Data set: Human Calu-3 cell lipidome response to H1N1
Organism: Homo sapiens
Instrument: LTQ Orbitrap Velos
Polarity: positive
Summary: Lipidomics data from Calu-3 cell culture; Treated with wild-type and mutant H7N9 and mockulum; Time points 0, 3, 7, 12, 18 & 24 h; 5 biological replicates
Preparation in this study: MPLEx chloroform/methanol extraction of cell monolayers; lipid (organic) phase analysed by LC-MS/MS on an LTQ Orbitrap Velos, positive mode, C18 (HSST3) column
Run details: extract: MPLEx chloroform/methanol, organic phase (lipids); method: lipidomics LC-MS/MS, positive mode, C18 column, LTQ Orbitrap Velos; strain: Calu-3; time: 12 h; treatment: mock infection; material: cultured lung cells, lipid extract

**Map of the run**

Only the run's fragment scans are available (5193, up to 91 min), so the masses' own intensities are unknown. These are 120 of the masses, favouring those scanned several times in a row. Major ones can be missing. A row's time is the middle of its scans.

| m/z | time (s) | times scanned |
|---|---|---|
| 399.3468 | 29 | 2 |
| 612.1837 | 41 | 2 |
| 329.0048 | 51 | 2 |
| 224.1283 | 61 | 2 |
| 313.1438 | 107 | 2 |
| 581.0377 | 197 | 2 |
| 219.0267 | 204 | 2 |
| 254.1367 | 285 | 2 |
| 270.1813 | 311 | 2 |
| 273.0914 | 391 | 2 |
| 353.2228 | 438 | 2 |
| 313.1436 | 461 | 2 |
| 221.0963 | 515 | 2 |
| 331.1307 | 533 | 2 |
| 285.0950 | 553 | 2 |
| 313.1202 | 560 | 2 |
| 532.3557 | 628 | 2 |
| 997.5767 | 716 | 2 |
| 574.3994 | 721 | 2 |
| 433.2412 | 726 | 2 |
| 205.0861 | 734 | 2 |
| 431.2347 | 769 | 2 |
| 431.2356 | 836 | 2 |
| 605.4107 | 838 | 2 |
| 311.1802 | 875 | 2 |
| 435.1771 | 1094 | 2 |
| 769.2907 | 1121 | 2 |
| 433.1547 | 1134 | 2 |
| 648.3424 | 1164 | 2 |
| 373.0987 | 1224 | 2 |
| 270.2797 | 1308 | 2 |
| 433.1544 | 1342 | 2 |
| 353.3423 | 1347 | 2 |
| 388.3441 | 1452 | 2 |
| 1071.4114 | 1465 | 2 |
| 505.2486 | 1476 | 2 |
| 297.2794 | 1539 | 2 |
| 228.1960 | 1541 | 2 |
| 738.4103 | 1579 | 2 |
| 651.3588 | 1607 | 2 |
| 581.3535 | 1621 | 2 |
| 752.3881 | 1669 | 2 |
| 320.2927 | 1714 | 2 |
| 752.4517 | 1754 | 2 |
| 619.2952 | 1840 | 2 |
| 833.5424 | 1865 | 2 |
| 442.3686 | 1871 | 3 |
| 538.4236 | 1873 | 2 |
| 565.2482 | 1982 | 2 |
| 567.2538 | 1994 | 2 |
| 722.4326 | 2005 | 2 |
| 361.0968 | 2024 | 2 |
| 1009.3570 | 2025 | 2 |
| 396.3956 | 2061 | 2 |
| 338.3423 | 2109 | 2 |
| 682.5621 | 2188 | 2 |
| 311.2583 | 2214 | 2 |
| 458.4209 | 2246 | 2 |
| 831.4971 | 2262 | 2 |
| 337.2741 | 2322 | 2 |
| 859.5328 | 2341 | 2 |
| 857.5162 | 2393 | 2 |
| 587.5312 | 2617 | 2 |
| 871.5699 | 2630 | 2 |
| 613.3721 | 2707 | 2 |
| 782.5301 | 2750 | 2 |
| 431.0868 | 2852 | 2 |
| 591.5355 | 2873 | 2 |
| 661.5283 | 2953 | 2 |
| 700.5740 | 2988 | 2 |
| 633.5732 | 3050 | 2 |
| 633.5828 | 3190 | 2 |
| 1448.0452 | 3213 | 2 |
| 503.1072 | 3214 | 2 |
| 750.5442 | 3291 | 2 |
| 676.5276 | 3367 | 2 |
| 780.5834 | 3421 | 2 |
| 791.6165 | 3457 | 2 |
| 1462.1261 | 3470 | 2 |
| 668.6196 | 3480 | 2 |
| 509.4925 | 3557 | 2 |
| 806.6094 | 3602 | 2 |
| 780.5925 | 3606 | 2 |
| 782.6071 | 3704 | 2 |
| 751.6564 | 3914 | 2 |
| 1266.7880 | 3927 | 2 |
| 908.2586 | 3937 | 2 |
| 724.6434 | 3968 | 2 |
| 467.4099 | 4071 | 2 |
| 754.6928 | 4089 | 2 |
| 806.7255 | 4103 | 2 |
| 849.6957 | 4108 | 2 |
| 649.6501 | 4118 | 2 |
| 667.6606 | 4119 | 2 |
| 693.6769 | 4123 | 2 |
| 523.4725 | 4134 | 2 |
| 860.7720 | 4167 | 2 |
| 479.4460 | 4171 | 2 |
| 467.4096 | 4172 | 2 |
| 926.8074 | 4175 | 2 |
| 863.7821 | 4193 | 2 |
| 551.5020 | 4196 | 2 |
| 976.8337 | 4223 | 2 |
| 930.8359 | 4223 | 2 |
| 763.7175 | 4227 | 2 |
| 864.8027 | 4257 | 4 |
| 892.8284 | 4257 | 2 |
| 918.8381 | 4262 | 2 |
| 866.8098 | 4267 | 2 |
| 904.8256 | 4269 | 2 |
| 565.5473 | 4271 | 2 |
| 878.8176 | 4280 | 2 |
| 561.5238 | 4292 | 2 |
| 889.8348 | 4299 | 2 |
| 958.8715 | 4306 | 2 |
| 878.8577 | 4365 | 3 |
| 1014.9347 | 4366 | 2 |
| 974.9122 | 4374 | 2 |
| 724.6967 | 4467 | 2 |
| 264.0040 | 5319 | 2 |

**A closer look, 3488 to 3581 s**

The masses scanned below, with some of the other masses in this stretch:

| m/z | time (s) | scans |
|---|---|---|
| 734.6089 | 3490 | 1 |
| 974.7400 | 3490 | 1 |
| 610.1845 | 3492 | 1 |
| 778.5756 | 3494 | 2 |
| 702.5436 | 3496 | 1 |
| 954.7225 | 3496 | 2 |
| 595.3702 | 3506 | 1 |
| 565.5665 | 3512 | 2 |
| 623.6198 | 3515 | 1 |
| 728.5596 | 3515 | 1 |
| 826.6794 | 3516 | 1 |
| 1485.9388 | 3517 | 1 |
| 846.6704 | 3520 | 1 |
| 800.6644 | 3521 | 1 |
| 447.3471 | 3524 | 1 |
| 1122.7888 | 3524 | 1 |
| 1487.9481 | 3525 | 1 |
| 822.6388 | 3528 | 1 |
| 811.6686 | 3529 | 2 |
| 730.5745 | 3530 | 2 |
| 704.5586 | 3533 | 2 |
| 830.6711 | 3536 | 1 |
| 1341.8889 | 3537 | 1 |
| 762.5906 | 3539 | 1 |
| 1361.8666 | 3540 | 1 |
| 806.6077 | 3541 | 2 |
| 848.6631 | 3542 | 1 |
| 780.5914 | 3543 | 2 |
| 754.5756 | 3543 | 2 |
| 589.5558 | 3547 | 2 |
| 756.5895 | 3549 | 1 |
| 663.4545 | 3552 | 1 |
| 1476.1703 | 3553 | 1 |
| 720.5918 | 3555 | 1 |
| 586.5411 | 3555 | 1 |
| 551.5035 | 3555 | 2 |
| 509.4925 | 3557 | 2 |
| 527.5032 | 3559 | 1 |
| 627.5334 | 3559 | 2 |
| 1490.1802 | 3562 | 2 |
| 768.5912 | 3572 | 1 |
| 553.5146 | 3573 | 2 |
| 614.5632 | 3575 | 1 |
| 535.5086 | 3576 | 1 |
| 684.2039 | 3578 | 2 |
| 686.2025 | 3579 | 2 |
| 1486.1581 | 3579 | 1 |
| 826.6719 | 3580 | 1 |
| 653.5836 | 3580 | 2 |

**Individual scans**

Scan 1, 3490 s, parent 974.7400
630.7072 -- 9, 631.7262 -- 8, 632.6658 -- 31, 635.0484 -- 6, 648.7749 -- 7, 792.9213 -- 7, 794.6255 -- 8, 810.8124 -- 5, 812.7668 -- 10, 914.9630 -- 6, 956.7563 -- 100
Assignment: Best ion formula, uncertain: C54H102NO13+. What was isolated is the M+2 isotope of that ion.

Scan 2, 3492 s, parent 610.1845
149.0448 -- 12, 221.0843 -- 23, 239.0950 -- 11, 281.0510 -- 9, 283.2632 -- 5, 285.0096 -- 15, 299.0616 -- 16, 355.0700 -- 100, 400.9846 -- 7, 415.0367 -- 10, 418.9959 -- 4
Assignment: Likely siloxane background ion. (p = 0.95)

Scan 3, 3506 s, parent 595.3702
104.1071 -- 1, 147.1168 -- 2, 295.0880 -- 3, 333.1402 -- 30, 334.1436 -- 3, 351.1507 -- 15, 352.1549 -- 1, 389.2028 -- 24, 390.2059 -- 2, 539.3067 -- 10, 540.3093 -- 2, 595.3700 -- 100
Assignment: Ion C40H52O2P+, likely [M+H]+ of C40H51O2P; structure open. (p = 0.99). Likely class: Benzene and substituted derivatives.
Ranked candidates for C40H51O2P [M+H]+: bis(2,4-ditert-butylphenoxy)-(4-phenylphenyl)phosphane, CC(C)(C)c1ccc(OP(Oc2ccc(C(C)(C)C)cc2C(C)(C)C)c2ccc(-c3ccccc3)cc2)c(C(C)(C)C)c1: 0.06; bis(2,4-ditert-butylphenoxy)-(3-phenylphenyl)phosphane, CC(C)(C)c1ccc(OP(Oc2ccc(C(C)(C)C)cc2C(C)(C)C)c2cccc(-c3ccccc3)c2)c(C(C)(C)C)c1: 0.04; something else: 0.90
Peaks: 295.0880: C18H16O2P+; 351.1507: C22H24O2P+; 539.3067: C36H44O2P+ loss of C4H8; 595.3700: C40H52O2P+ precursor

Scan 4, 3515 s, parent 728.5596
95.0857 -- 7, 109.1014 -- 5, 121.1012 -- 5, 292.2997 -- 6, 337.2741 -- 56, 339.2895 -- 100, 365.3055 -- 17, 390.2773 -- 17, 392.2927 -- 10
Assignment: Ion C41H79NO7P+, likely [M+H]+ of C41H78NO7P; structure open. (p = 1.00). Likely class: Glycerophospholipids.
Peaks: 95.0857: C7H11+; 109.1014: C8H13+; 121.1012: C9H13+; 292.2997: C20H38N+; 337.2741: C21H37O3+; 339.2895: C21H39O3+; 365.3055: C23H41O3+; 390.2773: C20H41NO4P+; 392.2927: C20H43NO4P+

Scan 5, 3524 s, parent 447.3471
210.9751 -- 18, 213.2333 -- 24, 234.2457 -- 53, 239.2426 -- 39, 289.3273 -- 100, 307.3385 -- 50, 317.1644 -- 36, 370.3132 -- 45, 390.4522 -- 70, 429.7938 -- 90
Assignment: Best ion formula, uncertain: C28H47O4+.

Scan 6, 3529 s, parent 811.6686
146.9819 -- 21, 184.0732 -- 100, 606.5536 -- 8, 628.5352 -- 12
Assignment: [M+H]+ of SM 42:3;O2, C47H91N2O6P. (p = 0.97).
Peaks: 184.0732: C5H15NO4P+

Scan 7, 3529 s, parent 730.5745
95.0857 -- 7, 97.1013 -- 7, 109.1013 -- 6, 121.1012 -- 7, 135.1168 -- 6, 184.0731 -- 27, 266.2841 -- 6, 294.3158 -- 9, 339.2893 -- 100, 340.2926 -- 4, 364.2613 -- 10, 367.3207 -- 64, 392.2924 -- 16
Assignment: Composition C41H81NO7P+; not identified further. (p = 0.99). Likely class: Glycerophospholipids.
Peaks: 95.0857: C7H11+; 97.1013: C7H13+; 109.1013: C8H13+; 121.1012: C9H13+; 135.1168: C10H15+; 184.0731: C5H15NO4P+; 266.2841: C18H36N+; 294.3158: C20H40N+; 339.2893: C21H39O3+; 364.2613: C18H39NO4P+; 367.3207: C23H43O3+; 392.2924: C20H43NO4P+

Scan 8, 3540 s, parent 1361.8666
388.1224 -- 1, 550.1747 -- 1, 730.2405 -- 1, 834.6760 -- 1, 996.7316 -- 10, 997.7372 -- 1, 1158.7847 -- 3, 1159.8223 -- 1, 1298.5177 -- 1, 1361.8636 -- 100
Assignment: Ion C68H126N2NaO23+, likely [M+Na]+ of C68H126N2O23; structure open. (p = 0.83).
Ranked candidates for C68H126N2O23 [M+Na]+: Gb4Cer d18:1/24:0, CCCCCCCCCCCCCC=CC(O)C(COC1OC(CO)C(OC2OC(CO)C(OC3OC(CO)C(O)C(OC4OC(CO)C(O)C(O)C4NC(C)=O)C3O)C(O)C2O)C(O)C1O)NC(=O)CCCCCCCCCCCCCCCCCCCCCCC: 0.12; something else: 0.88
Peaks: 1158.7847: C60H113NNaO18+; 1361.8636: C68H126N2NaO23+ precursor

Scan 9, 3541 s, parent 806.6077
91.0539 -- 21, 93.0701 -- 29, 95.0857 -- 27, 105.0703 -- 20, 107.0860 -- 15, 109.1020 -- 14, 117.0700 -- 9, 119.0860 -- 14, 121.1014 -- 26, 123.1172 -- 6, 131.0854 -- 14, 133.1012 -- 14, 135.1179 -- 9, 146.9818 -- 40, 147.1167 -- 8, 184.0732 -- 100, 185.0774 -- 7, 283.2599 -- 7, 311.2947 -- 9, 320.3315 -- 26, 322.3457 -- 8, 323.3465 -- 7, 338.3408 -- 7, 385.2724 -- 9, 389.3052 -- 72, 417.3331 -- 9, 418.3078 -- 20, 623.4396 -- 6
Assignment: Composition C47H85NO7P+; not identified further. (p = 0.97). Likely class: Glycerophospholipids.
Peaks: 91.0539: C7H7+; 93.0701: C7H9+; 95.0857: C7H11+; 105.0703: C8H9+; 107.0860: C8H11+; 109.1020: C8H13+; 117.0700: C9H9+; 119.0860: C9H11+; 121.1014: C9H13+; 123.1172: C9H15+; 131.0854: C10H11+; 133.1012: C10H13+; 147.1167: C11H15+; 184.0732: C5H15NO4P+; 311.2947: C20H39O2+; 320.3315: C22H42N+; 322.3457: C22H44N+; 338.3408: C22H44NO+; 389.3052: C25H41O3+; 418.3078: C22H45NO4P+

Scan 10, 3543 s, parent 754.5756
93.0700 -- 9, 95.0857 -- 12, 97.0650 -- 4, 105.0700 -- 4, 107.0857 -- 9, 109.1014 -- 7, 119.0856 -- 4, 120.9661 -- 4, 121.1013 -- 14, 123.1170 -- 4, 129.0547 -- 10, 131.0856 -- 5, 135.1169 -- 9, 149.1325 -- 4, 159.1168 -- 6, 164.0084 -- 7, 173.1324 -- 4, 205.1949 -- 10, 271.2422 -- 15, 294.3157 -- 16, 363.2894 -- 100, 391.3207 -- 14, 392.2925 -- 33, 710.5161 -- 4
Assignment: Composition C43H81NO7P+; not identified further. (p = 1.00). Likely class: Glycerophospholipids.
Peaks: 93.0700: C7H9+; 95.0857: C7H11+; 97.0650: C6H9O+; 105.0700: C8H9+; 107.0857: C8H11+; 109.1014: C8H13+; 119.0856: C9H11+; 121.1013: C9H13+; 123.1170: C9H15+; 129.0547: C6H9O3+; 131.0856: C10H11+; 135.1169: C10H15+; 149.1325: C11H17+; 159.1168: C12H15+; 173.1324: C13H17+; 205.1949: C15H25+; 271.2422: C20H31+; 294.3157: C20H40N+; 363.2894: C23H39O3+; 391.3207: C25H43O3+; 392.2925: C20H43NO4P+

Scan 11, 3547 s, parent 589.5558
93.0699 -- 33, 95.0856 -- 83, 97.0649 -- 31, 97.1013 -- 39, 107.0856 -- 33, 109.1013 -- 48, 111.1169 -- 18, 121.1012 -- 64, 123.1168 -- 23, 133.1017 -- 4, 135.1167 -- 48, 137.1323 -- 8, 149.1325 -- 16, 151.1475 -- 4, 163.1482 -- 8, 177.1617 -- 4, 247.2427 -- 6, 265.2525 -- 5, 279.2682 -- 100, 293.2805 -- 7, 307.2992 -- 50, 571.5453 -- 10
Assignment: Composition C39H73O3+; not identified further. (p = 0.99).
Peaks: 93.0699: C7H9+; 95.0856: C7H11+; 97.0649: C6H9O+; 97.1013: C7H13+; 107.0856: C8H11+; 109.1013: C8H13+; 111.1169: C8H15+; 121.1012: C9H13+; 123.1168: C9H15+; 133.1017: C10H13+; 135.1167: C10H15+; 137.1323: C10H17+; 149.1325: C11H17+; 151.1475: C11H19+; 163.1482: C12H19+; 247.2427: C18H31+; 265.2525: C18H33O+; 279.2682: C19H35O+; 307.2992: C21H39O+; 571.5453: C39H71O2+ loss of H2O

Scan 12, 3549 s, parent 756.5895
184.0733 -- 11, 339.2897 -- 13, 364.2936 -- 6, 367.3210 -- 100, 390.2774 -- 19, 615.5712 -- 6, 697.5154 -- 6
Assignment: Composition C43H83NO7P+; not identified further. (p = 0.99). Likely class: Glycerophospholipids.
Peaks: 184.0733: C5H15NO4P+; 339.2897: C21H39O3+; 367.3210: C23H43O3+; 615.5712: C41H75O3+ loss of C2H8NO4P; 697.5154: C40H74O7P+ loss of C3H9N

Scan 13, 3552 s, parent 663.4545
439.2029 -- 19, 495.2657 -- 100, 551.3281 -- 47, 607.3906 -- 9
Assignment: [M+H]+, C42H63O4P, C(C)(C)(C)c1cc(C(C)(C)C)ccc1OP(=O)(Oc1ccc(C(C)(C)C)cc1C(C)(C)C)Oc1ccc(C(C)(C)C)cc1C(C)(C)C, Tris(2,4-di-tert-butylphenyl)phosphate [level 2]. (Organic acids and derivatives > Organic phosphoric acids and derivatives).
Peaks: 439.2029: C26H32O4P+; 495.2657: C30H40O4P+ loss of C12H24; 551.3281: C34H48O4P+ loss of C8H16; 607.3906: C38H56O4P+ loss of C4H8

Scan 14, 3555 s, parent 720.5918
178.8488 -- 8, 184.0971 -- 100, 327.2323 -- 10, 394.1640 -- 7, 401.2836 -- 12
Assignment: Best ion formula, uncertain: C40H83NO7P+. (p = 0.65).
Peaks: 184.0971: C9H14NO3+; 327.2323: C22H31O2+

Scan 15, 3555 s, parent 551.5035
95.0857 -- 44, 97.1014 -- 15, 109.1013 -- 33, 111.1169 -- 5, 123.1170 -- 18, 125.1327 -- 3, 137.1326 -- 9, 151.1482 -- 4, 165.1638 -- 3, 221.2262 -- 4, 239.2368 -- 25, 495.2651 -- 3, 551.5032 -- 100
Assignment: Composition C35H67O4+; not identified further. (p = 1.00). Likely class: Glycerolipids.
Peaks: 95.0857: C7H11+; 97.1014: C7H13+; 109.1013: C8H13+; 111.1169: C8H15+; 123.1170: C9H15+; 125.1327: C9H17+; 137.1326: C10H17+; 151.1482: C11H19+; 165.1638: C12H21+; 221.2262: C16H29+; 239.2368: C16H31O+; 551.5032: C35H67O4+ precursor

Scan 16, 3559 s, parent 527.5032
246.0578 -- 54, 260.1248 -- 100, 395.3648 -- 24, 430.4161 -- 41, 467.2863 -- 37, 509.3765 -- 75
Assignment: Best ion formula, uncertain: C33H67O4+. Another ion of the same compound would help confirm this.

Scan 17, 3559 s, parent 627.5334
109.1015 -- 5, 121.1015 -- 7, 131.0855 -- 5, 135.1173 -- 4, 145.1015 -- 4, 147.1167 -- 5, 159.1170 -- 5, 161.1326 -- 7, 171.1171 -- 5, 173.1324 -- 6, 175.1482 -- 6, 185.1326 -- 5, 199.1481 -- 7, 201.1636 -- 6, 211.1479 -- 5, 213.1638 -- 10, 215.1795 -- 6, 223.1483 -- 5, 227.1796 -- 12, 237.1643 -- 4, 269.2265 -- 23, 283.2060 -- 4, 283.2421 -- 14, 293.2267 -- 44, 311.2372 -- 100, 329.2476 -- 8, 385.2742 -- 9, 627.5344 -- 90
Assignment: Composition C41H71O4+; not identified further. (p = 0.99). Likely class: Glycerolipids.
Peaks: 109.1015: C8H13+; 121.1015: C9H13+; 131.0855: C10H11+; 135.1173: C10H15+; 145.1015: C11H13+; 147.1167: C11H15+; 159.1170: C12H15+; 161.1326: C12H17+; 171.1171: C13H15+; 173.1324: C13H17+; 175.1482: C13H19+; 185.1326: C14H17+; 199.1481: C15H19+; 201.1636: C15H21+; 211.1479: C16H19+; 213.1638: C16H21+; 215.1795: C16H23+; 223.1483: C17H19+; 227.1796: C17H23+; 237.1643: C18H21+; 269.2265: C20H29+; 283.2060: C20H27O+; 283.2421: C21H31+; 293.2267: C22H29+; 311.2372: C22H31O+; 329.2476: C22H33O2+; 385.2742: C25H37O3+; 627.5344: C41H71O4+ precursor

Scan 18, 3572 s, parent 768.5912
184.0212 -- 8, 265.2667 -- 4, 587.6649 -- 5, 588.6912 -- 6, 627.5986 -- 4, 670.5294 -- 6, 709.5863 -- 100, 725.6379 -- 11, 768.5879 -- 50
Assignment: Best ion formula, uncertain: C44H83NO7P+. A better scan would help confirm this.

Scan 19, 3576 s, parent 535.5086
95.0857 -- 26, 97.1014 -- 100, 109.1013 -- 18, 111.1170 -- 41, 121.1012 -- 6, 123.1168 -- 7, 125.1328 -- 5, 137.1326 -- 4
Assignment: Best ion formula, uncertain: C35H67O3+. (p = 0.58).
Peaks: 95.0857: C7H11+; 97.1014: C7H13+; 109.1013: C8H13+; 111.1170: C8H15+; 121.1012: C9H13+; 123.1168: C9H15+; 125.1328: C9H17+; 137.1326: C10H17+

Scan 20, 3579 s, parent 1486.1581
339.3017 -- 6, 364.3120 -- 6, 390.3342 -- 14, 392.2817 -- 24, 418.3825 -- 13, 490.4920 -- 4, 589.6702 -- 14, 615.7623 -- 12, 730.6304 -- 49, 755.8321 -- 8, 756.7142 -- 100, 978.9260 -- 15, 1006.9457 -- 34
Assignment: Best ion formula, uncertain: C82H164N2NaO14P2+. Another ion of the same compound would help confirm this. Some main peaks are unassigned, so the spectrum may be mixed.

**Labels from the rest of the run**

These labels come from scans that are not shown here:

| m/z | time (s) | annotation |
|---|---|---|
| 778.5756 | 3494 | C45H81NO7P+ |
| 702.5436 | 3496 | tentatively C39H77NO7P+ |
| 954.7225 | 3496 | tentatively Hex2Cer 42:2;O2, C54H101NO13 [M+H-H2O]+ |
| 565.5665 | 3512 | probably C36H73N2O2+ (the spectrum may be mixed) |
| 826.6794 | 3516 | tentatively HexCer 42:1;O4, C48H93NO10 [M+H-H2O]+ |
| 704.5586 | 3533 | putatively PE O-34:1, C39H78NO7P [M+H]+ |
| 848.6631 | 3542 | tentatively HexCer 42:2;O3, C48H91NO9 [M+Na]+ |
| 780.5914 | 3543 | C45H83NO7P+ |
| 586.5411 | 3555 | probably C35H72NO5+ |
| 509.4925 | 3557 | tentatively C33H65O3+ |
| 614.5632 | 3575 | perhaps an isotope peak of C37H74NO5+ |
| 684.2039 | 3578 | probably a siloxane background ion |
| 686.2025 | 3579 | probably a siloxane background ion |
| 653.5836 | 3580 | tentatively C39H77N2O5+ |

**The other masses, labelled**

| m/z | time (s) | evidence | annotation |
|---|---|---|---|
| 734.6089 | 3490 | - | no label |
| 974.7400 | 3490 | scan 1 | perhaps an isotope peak of C54H102NO13+ |
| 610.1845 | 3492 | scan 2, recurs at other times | probably a siloxane background ion (perhaps background, or a peak's tail) |
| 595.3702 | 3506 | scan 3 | probably C40H51O2P [M+H]+ |
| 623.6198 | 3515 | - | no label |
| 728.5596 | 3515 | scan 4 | probably C41H78NO7P [M+H]+ |
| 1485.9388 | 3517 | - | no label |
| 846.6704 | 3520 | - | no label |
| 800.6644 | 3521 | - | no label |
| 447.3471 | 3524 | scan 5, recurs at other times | tentatively C28H47O4+ (perhaps background, or a peak's tail) |
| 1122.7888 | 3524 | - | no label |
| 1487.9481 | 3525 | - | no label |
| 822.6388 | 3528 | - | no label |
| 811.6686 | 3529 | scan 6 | SM 42:3;O2, C47H91N2O6P [M+H]+ |
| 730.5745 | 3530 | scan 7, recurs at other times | C41H81NO7P+ (perhaps background, or a peak's tail) |
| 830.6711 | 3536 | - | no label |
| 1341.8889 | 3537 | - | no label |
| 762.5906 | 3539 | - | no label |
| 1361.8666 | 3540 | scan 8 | probably C68H126N2O23 [M+Na]+ |
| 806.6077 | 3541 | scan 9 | C47H85NO7P+ |
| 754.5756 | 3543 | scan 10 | C43H81NO7P+ |
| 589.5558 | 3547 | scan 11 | C39H73O3+ |
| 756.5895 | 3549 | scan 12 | C43H83NO7P+ |
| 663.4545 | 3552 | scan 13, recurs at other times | putatively Tris(2,4-di-tert-butylphenyl)phosphate, C42H63O4P [M+H]+, usually a lab contaminant (perhaps background, or a peak's tail) |
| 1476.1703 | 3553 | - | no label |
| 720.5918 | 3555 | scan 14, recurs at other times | tentatively C40H83NO7P+ (perhaps background, or a peak's tail) |
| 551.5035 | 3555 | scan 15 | C35H67O4+ |
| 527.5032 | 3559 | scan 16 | tentatively C33H67O4+ |
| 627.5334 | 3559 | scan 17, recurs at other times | C41H71O4+ (perhaps background, or a peak's tail) |
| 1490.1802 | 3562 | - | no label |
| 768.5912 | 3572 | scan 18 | tentatively C44H83NO7P+ |
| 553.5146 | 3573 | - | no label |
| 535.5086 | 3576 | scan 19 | tentatively C35H67O3+ |
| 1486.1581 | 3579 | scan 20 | tentatively C82H164N2NaO14P2+ (the spectrum may be mixed) |
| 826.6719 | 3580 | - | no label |